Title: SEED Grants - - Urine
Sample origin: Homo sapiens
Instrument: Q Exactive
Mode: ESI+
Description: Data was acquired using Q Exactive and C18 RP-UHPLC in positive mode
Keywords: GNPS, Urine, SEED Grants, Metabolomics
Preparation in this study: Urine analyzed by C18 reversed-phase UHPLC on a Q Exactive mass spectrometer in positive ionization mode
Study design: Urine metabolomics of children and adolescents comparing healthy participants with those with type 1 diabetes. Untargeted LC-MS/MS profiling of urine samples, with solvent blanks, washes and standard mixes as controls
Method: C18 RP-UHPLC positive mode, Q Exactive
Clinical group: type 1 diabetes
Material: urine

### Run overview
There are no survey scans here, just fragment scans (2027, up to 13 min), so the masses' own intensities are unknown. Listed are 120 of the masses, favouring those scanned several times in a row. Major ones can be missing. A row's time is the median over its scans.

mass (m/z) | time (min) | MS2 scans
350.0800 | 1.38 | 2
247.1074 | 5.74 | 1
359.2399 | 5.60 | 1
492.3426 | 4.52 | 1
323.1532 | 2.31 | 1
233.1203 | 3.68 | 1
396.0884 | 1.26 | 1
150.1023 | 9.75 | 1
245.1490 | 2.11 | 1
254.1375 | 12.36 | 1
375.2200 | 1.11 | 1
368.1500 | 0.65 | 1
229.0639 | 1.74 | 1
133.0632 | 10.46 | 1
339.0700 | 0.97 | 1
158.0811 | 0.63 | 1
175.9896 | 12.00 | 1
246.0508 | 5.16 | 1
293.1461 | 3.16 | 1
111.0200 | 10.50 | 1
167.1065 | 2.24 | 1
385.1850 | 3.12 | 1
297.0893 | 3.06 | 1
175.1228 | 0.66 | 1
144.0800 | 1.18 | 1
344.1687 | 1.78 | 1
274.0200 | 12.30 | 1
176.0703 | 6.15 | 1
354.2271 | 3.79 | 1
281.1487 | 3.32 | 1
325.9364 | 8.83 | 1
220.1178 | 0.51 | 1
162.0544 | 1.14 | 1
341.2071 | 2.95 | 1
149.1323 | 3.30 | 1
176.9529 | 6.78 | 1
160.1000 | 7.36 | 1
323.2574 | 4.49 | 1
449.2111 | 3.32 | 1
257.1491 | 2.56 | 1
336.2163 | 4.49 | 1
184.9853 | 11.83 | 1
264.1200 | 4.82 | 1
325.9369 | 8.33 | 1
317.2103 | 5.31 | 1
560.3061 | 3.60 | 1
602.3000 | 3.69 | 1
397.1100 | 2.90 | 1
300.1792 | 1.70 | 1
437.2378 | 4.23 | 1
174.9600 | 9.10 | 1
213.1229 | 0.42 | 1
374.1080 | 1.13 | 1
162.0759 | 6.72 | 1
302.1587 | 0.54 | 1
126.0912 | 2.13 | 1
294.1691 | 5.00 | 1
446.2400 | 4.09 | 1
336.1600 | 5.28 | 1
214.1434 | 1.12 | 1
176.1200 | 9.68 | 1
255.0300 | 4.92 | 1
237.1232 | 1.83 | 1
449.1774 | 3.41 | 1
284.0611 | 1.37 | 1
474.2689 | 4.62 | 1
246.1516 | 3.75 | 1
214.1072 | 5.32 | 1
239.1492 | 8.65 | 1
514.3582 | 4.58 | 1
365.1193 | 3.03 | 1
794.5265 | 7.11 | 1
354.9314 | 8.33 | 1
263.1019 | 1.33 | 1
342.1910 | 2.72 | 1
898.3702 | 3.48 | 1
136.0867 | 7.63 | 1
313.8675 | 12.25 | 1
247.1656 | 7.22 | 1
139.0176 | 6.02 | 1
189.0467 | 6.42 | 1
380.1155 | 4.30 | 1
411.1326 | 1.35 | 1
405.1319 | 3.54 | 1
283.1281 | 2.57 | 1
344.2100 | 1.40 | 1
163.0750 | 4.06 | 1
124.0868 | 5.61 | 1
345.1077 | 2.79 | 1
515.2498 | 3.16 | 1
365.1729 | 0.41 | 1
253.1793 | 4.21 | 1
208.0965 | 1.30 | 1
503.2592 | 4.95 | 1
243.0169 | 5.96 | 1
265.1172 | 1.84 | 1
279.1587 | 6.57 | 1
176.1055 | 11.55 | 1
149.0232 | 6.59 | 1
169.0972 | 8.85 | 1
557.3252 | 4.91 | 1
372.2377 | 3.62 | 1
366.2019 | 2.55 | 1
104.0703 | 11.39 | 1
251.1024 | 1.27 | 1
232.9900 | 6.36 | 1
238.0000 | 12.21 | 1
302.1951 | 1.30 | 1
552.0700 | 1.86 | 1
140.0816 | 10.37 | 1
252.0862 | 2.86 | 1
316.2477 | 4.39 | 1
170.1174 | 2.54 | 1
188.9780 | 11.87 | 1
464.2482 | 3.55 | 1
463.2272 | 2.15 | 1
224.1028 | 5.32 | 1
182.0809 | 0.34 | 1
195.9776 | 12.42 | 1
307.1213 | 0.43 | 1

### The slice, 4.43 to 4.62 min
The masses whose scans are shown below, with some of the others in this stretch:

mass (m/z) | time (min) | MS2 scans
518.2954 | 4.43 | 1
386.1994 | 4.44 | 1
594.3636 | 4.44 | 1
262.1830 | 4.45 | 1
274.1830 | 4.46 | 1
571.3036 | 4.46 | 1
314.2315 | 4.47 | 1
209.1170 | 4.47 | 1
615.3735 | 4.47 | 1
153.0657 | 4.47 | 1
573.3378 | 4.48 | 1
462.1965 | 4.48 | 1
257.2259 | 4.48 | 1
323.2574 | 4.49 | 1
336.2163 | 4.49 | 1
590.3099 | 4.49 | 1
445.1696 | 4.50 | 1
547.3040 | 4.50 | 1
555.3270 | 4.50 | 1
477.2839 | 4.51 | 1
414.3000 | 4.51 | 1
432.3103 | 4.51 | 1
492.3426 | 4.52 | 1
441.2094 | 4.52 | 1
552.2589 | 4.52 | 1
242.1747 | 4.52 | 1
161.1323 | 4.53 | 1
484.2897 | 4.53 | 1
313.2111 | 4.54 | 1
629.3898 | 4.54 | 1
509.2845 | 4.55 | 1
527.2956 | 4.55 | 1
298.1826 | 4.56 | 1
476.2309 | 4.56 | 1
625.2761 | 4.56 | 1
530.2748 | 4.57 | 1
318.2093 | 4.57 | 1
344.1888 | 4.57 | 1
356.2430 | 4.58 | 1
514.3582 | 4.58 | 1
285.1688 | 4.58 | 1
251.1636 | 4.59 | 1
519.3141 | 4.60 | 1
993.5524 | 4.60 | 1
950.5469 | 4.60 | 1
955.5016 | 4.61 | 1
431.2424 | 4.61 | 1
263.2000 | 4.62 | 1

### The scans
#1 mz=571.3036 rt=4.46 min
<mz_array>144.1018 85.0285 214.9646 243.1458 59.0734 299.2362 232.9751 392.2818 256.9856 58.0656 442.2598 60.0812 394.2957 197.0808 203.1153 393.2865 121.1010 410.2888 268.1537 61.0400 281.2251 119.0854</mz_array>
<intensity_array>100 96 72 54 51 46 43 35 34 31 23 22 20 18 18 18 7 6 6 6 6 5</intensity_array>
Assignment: Ion formula probably C28H47N2O8S+. (p = 0.61).
Annotated peaks:
  58.0656: C3H8N+
  60.0812: C3H10N+
  85.0285: C4H5O2+
  119.0854: C9H11+
  121.1010: C9H13+
  144.1018: C7H14NO2+
  197.0808: C10H13O4+
  232.9751: C7H5O7S+
  256.9856: C8H5N2O6S+
  268.1537: C14H22NO4+
  281.2251: C21H29+
  299.2362: C21H31O+
  392.2818: C20H42NO4S+
  393.2865: C23H39NO4+•
  394.2957: C23H40NO4+

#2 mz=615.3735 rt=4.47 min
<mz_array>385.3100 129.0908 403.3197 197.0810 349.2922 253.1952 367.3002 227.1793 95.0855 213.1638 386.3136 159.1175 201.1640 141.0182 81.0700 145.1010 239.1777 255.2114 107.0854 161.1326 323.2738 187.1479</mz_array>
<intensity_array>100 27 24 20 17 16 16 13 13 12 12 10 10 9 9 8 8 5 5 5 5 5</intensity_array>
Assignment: Likely formula C32H54O11 ([M+H]+, ion C32H55O11+). (p = 0.87).
Annotated peaks:
  81.0700: C6H9+
  95.0855: C7H11+
  107.0854: C8H11+
  129.0908: C7H13O2+
  141.0182: C6H5O4+
  145.1010: C11H13+
  159.1175: C12H15+
  161.1326: C12H17+
  187.1479: C14H19+
  197.0810: C10H13O4+
  201.1640: C15H21+
  213.1638: C16H21+
  227.1793: C17H23+
  253.1952: C19H25+
  255.2114: C19H27+
  323.2738: C24H35+
  385.3100: C26H41O2+
  403.3197: C26H43O3+

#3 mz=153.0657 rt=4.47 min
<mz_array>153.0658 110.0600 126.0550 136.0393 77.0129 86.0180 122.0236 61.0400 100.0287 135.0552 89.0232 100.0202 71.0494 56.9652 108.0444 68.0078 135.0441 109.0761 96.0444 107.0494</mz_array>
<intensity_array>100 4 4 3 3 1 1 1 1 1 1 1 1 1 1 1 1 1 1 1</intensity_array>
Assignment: [M+H]+ of C7H8N2O2, probably N1-Methyl-2-pyridone-5-carboxamide, Cn1cc(C(N)=O)ccc1=O. (p = 0.85).
Possible structures for C7H8N2O2 [M+H]+ (probability):
  N1-Methyl-2-pyridone-5-carboxamide, Cn1cc(C(N)=O)ccc1=O, p=85%
  not listed, p=15%
Annotated peaks:
  71.0494: C4H7O+ (loss of C3H2N2O)
  77.0129: C4HN2+ (loss of C3H8O2)
  96.0444: C5H6NO+ (loss of C2H3NO)
  108.0444: C6H6NO+ (loss of CH3NO)
  109.0761: C6H9N2+ (loss of CO2)
  110.0600: C6H8NO+ (loss of HNCO)
  122.0236: C6H4NO2+ (loss of CH5N)
  126.0550: C6H8NO2+ (loss of HCN)
  135.0552: C7H7N2O+ (loss of H2O)
  136.0393: C7H6NO2+ (loss of NH3)
  153.0658: precursor

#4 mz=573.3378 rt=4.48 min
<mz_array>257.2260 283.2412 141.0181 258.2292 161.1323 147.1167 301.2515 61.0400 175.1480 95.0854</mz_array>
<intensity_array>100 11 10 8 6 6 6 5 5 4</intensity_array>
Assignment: Fragments with one fitting formula: 161.1323 C12H17+, 147.1167 C11H15+. Ranked ion formulas (unconfirmed): C28H49N2O10+ 0.32. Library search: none.

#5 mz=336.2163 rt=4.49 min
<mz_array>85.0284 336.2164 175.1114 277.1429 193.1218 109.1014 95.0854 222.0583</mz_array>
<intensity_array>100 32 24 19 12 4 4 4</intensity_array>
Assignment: Ion formula probably C19H30NO4+. (p = 0.83).
Annotated peaks:
  85.0284: C4H5O2+
  95.0854: C7H11+
  109.1014: C8H13+
  175.1114: C12H15O+
  193.1218: C12H17O2+
  277.1429: C16H21O4+ (loss of C3H9N)
  336.2164: precursor

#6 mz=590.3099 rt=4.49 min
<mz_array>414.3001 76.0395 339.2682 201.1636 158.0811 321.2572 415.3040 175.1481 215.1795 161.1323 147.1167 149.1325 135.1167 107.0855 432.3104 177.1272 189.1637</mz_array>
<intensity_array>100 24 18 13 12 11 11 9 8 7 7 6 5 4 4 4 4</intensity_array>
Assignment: Ranked ion formulas (unconfirmed): C35H44NO7+ 0.54; C27H48N3O9S+ 0.13; C28H49NO10P+ 0.08. Assuming C35H44NO7+: assigned ions: 339.2682 C24H35O+, 321.2572 C24H33+, 215.1795 C16H23+, 201.1636 C15H21+, 189.1637 C14H21+, 177.1272 C12H17O+, 175.1481 C13H19+, 161.1323 C12H17+, 158.0811 C7H12NO3+, 149.1325 C11H17+, 147.1167 C11H15+, 135.1167 C10H15+, 107.0855 C8H11+, 76.0395 C2H6NO2+. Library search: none.

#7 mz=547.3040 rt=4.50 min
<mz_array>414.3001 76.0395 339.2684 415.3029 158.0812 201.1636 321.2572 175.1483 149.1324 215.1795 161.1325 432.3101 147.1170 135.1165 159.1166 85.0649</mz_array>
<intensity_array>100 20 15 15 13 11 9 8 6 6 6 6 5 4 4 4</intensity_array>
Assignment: Composition C26H47N2O8S+; not identified further.

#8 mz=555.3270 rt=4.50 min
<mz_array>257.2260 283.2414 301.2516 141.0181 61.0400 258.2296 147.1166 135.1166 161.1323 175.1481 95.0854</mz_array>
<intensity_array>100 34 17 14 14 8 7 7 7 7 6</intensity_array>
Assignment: Fragments with one fitting formula: 161.1323 C12H17+, 147.1166 C11H15+, 135.1166 C10H15+, 95.0854 C7H11+. Ranked ion formulas (unconfirmed): C28H47N2O9+ 0.39. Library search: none.

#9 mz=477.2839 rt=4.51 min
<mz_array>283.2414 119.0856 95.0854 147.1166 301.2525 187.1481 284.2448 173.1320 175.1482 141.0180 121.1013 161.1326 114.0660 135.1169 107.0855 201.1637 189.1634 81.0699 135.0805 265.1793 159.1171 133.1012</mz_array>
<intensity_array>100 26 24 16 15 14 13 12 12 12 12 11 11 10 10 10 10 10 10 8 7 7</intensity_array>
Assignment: Ion formula probably C27H41O7+. (p = 0.72).
Annotated peaks:
  81.0699: C6H9+
  95.0854: C7H11+
  107.0855: C8H11+
  119.0856: C9H11+
  121.1013: C9H13+
  133.1012: C10H13+
  135.0805: C9H11O+
  135.1169: C10H15+
  141.0180: C6H5O4+
  147.1166: C11H15+
  159.1171: C12H15+
  161.1326: C12H17+
  173.1320: C13H17+
  175.1482: C13H19+
  187.1481: C14H19+
  189.1634: C14H21+
  201.1637: C15H21+
  265.1793: C16H25O3+
  283.2414: C21H31+
  301.2525: C21H33O+

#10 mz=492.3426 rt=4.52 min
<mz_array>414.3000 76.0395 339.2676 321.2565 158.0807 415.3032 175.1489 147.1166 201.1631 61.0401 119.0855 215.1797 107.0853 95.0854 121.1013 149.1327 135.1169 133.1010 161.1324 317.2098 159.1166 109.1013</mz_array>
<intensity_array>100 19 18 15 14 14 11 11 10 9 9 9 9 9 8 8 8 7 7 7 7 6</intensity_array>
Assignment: Likely formula C27H45N3O5 ([M+H]+, ion C27H46N3O5+). (p = 0.83).
Possible structures for C27H45N3O5 [M+H]+ (probability):
  CC(CCC(=O)NCC(=O)O)C1CCC2C3C(O)CC4CC(NC(N)=O)CCC4(C)C3CCC12C (in silico), p=15%
  not listed, p=85%
Annotated peaks:
  76.0395: C2H6NO2+
  95.0854: C7H11+
  107.0853: C8H11+
  109.1013: C8H13+
  119.0855: C9H11+
  121.1013: C9H13+
  133.1010: C10H13+
  135.1169: C10H15+
  147.1166: C11H15+
  149.1327: C11H17+
  158.0807: C7H12NO3+
  159.1166: C12H15+
  161.1324: C12H17+
  175.1489: C13H19+
  201.1631: C15H21+
  215.1797: C16H23+
  317.2098: C20H29O3+
  321.2565: C24H33+
  339.2676: C24H35O+
  414.3000: C26H40NO3+ (loss of CH6N2O2)

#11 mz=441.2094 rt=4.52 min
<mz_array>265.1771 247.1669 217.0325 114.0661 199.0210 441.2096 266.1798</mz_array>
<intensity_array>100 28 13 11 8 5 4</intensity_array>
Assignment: Likely formula C20H34O9 ([M+Na]+, ion C20H34NaO9+). (p = 0.97).
Annotated peaks:
  199.0210: C6H8NaO6+
  217.0325: C6H10NaO7+
  247.1669: C14H24NaO2+
  265.1771: C14H26NaO3+
  441.2096: precursor

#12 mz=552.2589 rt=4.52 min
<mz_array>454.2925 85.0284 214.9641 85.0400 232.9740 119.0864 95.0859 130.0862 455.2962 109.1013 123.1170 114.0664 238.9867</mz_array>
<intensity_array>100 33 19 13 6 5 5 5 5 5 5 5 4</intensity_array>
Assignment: Likely formula C26H43NO8S ([M+Na]+, ion C26H43NNaO8S+). (p = 0.86). Likely class: Steroids and steroid derivatives. Another ion of the same compound would help confirm this.
Annotated peaks:
  85.0284: C4H5O2+
  95.0859: C7H11+
  109.1013: C8H13+
  123.1170: C9H15+
  130.0862: C6H12NO2+
  232.9740: C7H5O7S+
  454.2925: C26H41NNaO4+ (loss of H2O4S)

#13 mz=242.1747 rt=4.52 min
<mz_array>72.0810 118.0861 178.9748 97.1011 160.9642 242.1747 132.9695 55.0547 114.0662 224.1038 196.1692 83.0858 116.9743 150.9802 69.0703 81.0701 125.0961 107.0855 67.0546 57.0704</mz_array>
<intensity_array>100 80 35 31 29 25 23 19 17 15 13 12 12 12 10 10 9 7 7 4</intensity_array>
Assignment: Composition C13H24NO3+; not identified further. (p = 1.00). Likely class: Carboxylic acids and derivatives.
Annotated peaks:
  55.0547: C4H7+
  57.0704: C4H9+
  67.0546: C5H7+
  69.0703: C5H9+
  72.0810: C4H10N+
  81.0701: C6H9+
  83.0858: C6H11+
  97.1011: C7H13+
  107.0855: C8H11+
  118.0861: C5H12NO2+
  125.0961: C8H13O+
  196.1692: C12H22NO+ (loss of CH2O2)
  242.1747: precursor

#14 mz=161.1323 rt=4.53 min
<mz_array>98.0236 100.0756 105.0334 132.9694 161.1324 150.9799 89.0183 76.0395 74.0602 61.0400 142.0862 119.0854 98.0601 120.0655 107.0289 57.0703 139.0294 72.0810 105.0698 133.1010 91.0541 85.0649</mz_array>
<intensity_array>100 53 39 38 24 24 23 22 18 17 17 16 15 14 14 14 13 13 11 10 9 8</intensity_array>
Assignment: Composition C12H17+; not identified further. This scan alone may not settle the call. Much of the strong signal is not assigned to this ion.

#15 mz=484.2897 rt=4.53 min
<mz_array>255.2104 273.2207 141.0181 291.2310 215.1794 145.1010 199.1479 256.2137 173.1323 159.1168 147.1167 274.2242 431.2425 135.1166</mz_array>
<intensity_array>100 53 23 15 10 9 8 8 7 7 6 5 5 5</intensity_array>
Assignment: Likely Androsterone glucuronide, CC12CCC3C(CCC4CC(OC5OC(C(=O)O)C(O)C(O)C5O)CCC43C)C1CCC2=O or a close isomer (C25H38O8, [M+NH4]+). (p = 0.75).
Annotated peaks:
  135.1166: C10H15+
  141.0181: C6H5O4+
  145.1010: C11H13+
  147.1167: C11H15+
  159.1168: C12H15+
  173.1323: C13H17+
  199.1479: C15H19+
  215.1794: C16H23+
  255.2104: C19H27+
  273.2207: C19H29O+
  291.2310: C19H31O2+
  431.2425: C25H35O6+ (loss of 2 H2O + NH3)

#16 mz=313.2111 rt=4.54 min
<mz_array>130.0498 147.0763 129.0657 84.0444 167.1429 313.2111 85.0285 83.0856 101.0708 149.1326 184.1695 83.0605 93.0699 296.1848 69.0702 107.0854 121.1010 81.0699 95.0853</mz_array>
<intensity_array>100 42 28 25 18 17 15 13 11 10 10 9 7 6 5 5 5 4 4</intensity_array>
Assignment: Composition C16H29N2O4+; not identified further. (p = 1.00). Likely class: Carboxylic acids and derivatives.
Annotated peaks:
  69.0702: C5H9+
  81.0699: C6H9+
  83.0605: C4H7N2+
  83.0856: C6H11+
  84.0444: C4H6NO+
  85.0285: C4H5O2+
  93.0699: C7H9+
  95.0853: C7H11+
  101.0708: C4H9N2O+
  107.0854: C8H11+
  121.1010: C9H13+
  129.0657: C5H9N2O2+
  130.0498: C5H8NO3+
  147.0763: C5H11N2O3+
  149.1326: C11H17+
  167.1429: C11H19O+
  184.1695: C11H22NO+
  296.1848: C16H26NO4+ (loss of NH3)
  313.2111: precursor

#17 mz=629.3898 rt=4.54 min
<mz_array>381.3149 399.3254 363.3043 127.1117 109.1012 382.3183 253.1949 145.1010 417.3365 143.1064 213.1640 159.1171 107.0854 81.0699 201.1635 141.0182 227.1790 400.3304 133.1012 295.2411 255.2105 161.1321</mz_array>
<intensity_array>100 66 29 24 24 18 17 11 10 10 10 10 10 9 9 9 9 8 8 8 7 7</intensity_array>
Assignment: Likely formula C33H56O11 ([M+H]+, ion C33H57O11+). (p = 0.93). Likely class: Steroids and steroid derivatives.
Annotated peaks:
  81.0699: C6H9+
  107.0854: C8H11+
  109.1012: C8H13+
  127.1117: C8H15O+
  133.1012: C10H13+
  141.0182: C6H5O4+
  143.1064: C8H15O2+
  145.1010: C11H13+
  159.1171: C12H15+
  161.1321: C12H17+
  201.1635: C15H21+
  213.1640: C16H21+
  227.1790: C17H23+
  253.1949: C19H25+
  255.2105: C19H27+
  295.2411: C22H31+
  399.3254: C27H43O2+
  417.3365: C27H45O3+

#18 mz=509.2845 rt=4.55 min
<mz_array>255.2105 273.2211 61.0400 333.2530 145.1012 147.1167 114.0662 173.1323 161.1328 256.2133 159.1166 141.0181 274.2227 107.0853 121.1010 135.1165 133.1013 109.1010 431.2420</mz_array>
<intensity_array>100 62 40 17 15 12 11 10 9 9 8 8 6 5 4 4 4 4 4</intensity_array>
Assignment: Likely formula C26H40N2O8 ([M+H]+, ion C26H41N2O8+). (p = 0.80).
Annotated peaks:
  107.0853: C8H11+
  109.1010: C8H13+
  121.1010: C9H13+
  133.1013: C10H13+
  135.1165: C10H15+
  141.0181: C6H5O4+
  145.1012: C11H13+
  147.1167: C11H15+
  159.1166: C12H15+
  161.1328: C12H17+
  173.1323: C13H17+
  255.2105: C19H27+
  273.2211: C19H29O+
  333.2530: C20H33N2O2+
  431.2420: C25H35O6+ (loss of CH6N2O2)

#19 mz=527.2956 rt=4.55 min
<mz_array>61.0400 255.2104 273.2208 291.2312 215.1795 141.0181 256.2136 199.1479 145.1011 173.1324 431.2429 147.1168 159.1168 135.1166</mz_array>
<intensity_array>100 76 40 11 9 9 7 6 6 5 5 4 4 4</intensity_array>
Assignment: Ion formula probably C26H43N2O9+. Another ion of the same compound would help confirm this. (p = 0.73).
Annotated peaks:
  135.1166: C10H15+
  141.0181: C6H5O4+
  145.1011: C11H13+
  147.1168: C11H15+
  159.1168: C12H15+
  173.1324: C13H17+
  199.1479: C15H19+
  215.1795: C16H23+
  255.2104: C19H27+
  273.2208: C19H29O+
  291.2312: C19H31O2+
  431.2429: C25H35O6+

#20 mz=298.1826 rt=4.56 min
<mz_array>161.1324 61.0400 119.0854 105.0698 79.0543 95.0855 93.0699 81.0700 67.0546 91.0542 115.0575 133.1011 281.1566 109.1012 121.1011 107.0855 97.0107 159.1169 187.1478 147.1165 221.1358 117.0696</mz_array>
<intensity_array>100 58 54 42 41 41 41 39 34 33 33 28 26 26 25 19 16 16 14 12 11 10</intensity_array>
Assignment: Mass differences fit NH3 to 281.1566. Fragments with one fitting formula: 161.1324 C12H17+, 147.1165 C11H15+, 133.1011 C10H13+, 121.1011 C9H13+, 119.0854 C9H11+, 109.1012 C8H13+, 107.0855 C8H11+, 105.0698 C8H9+, 95.0855 C7H11+, 93.0699 C7H9+, 91.0542 C7H7+, 81.0700 C6H9+, 79.0543 C6H7+, 67.0546 C5H7+. No formula scored well. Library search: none.

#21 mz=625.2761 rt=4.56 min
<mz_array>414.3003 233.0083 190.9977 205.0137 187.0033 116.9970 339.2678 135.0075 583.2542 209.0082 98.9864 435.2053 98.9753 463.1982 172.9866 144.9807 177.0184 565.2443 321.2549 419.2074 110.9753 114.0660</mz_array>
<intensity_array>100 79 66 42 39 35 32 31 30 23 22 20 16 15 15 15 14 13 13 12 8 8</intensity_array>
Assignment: Fragments with one fitting formula: 114.0660 C4H8N3O+. No formula scored well. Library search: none.

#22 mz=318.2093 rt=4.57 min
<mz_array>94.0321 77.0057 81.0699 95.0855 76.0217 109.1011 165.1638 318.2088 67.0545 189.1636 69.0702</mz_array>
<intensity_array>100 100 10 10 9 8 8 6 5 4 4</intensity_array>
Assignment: Composition C16H32NO3S+; not identified further. (p = 0.96).
Annotated peaks:
  67.0545: C5H7+
  69.0702: C5H9+
  76.0217: C2H6NS+
  77.0057: C2H5OS+
  81.0699: C6H9+
  94.0321: C2H8NOS+
  95.0855: C7H11+
  109.1011: C8H13+
  165.1638: C12H21+
  189.1636: C14H21+
  318.2088: precursor

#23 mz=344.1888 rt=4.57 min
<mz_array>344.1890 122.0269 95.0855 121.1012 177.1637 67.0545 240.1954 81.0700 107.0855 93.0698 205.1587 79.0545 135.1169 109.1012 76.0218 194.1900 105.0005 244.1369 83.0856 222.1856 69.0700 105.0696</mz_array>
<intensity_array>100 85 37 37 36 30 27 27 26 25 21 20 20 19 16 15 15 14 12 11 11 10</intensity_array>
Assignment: Composition C17H30NO4S+; not identified further. (p = 0.93).
Annotated peaks:
  67.0545: C5H7+
  69.0700: C5H9+
  76.0218: C2H6NS+
  79.0545: C6H7+
  81.0700: C6H9+
  83.0856: C6H11+
  93.0698: C7H9+
  95.0855: C7H11+
  105.0005: C3H5O2S+
  105.0696: C8H9+
  107.0855: C8H11+
  109.1012: C8H13+
  121.1012: C9H13+
  122.0269: C3H8NO2S+
  135.1169: C10H15+
  177.1637: C13H21+
  194.1900: C13H24N+
  205.1587: C14H21O+
  222.1856: C14H24NO+
  240.1954: C14H26NO2+
  244.1369: C12H22NO2S+
  344.1890: precursor

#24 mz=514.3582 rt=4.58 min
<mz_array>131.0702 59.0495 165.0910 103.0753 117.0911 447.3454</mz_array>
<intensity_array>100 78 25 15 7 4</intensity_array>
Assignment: Likely formula C24H48O10 ([M+NH4]+, ion C24H52NO10+). (p = 0.97).
Possible structures for C24H48O10 [M+NH4]+ (probability):
  CC(O)COC(C)COC(C)COC(C)COC(C)COC(C)COC(C)COC(C)C(=O)O (in silico), p=12%
  CC(O)COC(C)COC(C)COC(C)C(=O)OC(C)COC(C)COC(C)COC(C)CO, p=7%
  CC(O)COC(C)COC(C)COC(C)COC(C)COC(C)COC(C)COCCC(=O)O, p=4%
  not listed, p=77%
Annotated peaks:
  59.0495: C3H7O+
  103.0753: C5H11O2+
  117.0911: C6H13O2+
  131.0702: C6H11O3+
  165.0910: C10H13O2+

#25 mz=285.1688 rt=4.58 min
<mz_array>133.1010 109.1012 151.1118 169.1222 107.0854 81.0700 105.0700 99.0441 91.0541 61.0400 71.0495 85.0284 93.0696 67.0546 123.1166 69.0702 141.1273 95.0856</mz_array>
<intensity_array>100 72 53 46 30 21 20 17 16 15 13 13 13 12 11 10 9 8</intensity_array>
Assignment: Ion formula probably C15H25O5+. (p = 0.59).
Annotated peaks:
  67.0546: C5H7+
  69.0702: C5H9+
  71.0495: C4H7O+
  81.0700: C6H9+
  85.0284: C4H5O2+
  91.0541: C7H7+
  93.0696: C7H9+
  95.0856: C7H11+
  99.0441: C5H7O2+
  105.0700: C8H9+
  107.0854: C8H11+
  109.1012: C8H13+
  123.1166: C9H15+
  133.1010: C10H13+
  141.1273: C9H17O+
  151.1118: C10H15O+
  169.1222: C10H17O2+

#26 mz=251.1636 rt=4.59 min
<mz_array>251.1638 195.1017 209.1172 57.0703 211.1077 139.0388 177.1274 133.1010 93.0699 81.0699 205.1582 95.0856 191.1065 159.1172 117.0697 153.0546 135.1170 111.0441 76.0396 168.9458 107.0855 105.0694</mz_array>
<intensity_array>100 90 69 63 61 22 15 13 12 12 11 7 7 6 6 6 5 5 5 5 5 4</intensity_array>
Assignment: Composition C15H23O3+; not identified further. (p = 1.00).
Annotated peaks:
  57.0703: C4H9+
  81.0699: C6H9+
  93.0699: C7H9+
  95.0856: C7H11+
  105.0694: C8H9+
  107.0855: C8H11+
  111.0441: C6H7O2+
  117.0697: C9H9+
  133.1010: C10H13+
  135.1170: C10H15+
  139.0388: C7H7O3+
  153.0546: C8H9O3+ (loss of C7H14)
  159.1172: C12H15+ (loss of C3H8O3)
  177.1274: C12H17O+ (loss of C3H6O2)
  191.1065: C12H15O2+ (loss of C3H8O)
  195.1017: C11H15O3+ (loss of C4H8)
  205.1582: C14H21O+ (loss of CH2O2)
  209.1172: C12H17O3+ (loss of C3H6)
  251.1638: precursor

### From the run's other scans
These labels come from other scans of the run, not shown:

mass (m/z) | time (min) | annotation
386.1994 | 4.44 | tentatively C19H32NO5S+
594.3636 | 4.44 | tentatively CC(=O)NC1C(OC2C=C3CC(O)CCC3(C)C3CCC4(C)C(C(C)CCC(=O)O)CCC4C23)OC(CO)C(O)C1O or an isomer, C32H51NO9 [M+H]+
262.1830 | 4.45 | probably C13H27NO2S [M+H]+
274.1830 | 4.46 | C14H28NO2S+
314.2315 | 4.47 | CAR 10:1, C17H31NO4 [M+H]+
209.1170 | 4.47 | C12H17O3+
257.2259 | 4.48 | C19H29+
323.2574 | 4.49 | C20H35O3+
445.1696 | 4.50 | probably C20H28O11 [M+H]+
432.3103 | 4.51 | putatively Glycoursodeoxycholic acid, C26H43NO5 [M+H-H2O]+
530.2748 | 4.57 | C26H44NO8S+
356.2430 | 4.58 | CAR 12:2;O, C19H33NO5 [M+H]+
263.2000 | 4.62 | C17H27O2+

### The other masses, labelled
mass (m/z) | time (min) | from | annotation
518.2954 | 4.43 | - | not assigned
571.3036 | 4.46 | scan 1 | tentatively C28H47N2O8S+
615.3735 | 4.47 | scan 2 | probably C32H54O11 [M+H]+
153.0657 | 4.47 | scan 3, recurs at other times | likely N1-Methyl-2-pyridone-5-carboxamide, C7H8N2O2 [M+H]+ (perhaps background, or a peak's tail)
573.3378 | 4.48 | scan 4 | not assigned
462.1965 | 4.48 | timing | probably [M+NH4]+ of the molecule that gives 445.1696 (C20H28O11)
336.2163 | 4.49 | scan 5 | tentatively C19H30NO4+
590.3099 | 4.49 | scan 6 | not assigned
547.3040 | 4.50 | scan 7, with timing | probably [M+NH4]+ of the molecule that gives 552.2589 (C26H43NO8S)
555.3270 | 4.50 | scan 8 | not assigned
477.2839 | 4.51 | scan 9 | tentatively C27H41O7+
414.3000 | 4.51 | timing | probably [M+H-2H2O]+ of the molecule that gives 432.3103 (putatively Glycoursodeoxycholic acid)
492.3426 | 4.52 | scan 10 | probably C27H45N3O5 [M+H]+
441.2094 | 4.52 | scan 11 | probably C20H34O9 [M+Na]+
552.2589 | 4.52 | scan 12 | probably C26H43NO8S [M+Na]+
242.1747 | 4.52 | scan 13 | C13H24NO3+
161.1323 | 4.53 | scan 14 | probably C12H17+ (the spectrum may be mixed)
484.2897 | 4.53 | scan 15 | likely Androsterone glucuronide or an isomer, C25H38O8 [M+NH4]+
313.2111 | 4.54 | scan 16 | C16H29N2O4+
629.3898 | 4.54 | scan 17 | probably C33H56O11 [M+H]+
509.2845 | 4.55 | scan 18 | probably C26H40N2O8 [M+H]+
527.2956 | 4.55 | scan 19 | tentatively C26H43N2O9+
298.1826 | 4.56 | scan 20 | not assigned
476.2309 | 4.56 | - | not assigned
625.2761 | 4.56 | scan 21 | not assigned
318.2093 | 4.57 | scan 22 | C16H32NO3S+
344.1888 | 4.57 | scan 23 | C17H30NO4S+
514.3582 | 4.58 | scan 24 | probably C24H48O10 [M+NH4]+
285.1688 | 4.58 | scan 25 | tentatively C15H25O5+
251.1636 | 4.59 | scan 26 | C15H23O3+
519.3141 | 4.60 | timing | probably [M+Na]+ of the molecule that gives 514.3582 (C24H48O10)
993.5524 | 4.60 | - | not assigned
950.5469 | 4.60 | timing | probably [2M+NH4]+ of the molecule that gives 484.2897 (likely Androsterone glucuronide or an isomer)
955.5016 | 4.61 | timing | probably [2M+Na]+ of the molecule that gives 484.2897 (likely Androsterone glucuronide or an isomer)
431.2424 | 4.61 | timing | probably [M+H-2H2O]+ of the molecule that gives 484.2897 (likely Androsterone glucuronide or an isomer)

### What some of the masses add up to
- At 4.50 min, 2 masses probably come from one molecule, C20H28O11: 445.1696 [M+H]+ and 462.1965 [M+NH4]+.
- At 4.51 min, 2 masses probably come from one molecule, putatively Glycoursodeoxycholic acid (C26H43NO5): 432.3103 [M+H-H2O]+ and 414.3000 [M+H-2H2O]+.
- At 4.52 min, 2 masses probably come from one molecule, C26H43NO8S: 552.2589 [M+Na]+ and 547.3040 [M+NH4]+.
- At 4.53 min, 4 masses probably come from one molecule, likely Androsterone glucuronide or an isomer (C25H38O8): 484.2897 [M+NH4]+, 431.2424 [M+H-2H2O]+, 955.5016 [2M+Na]+ and 950.5469 [2M+NH4]+.
- At 4.58 min, 2 masses probably come from one molecule, C24H48O10: 514.3582 [M+NH4]+ and 519.3141 [M+Na]+.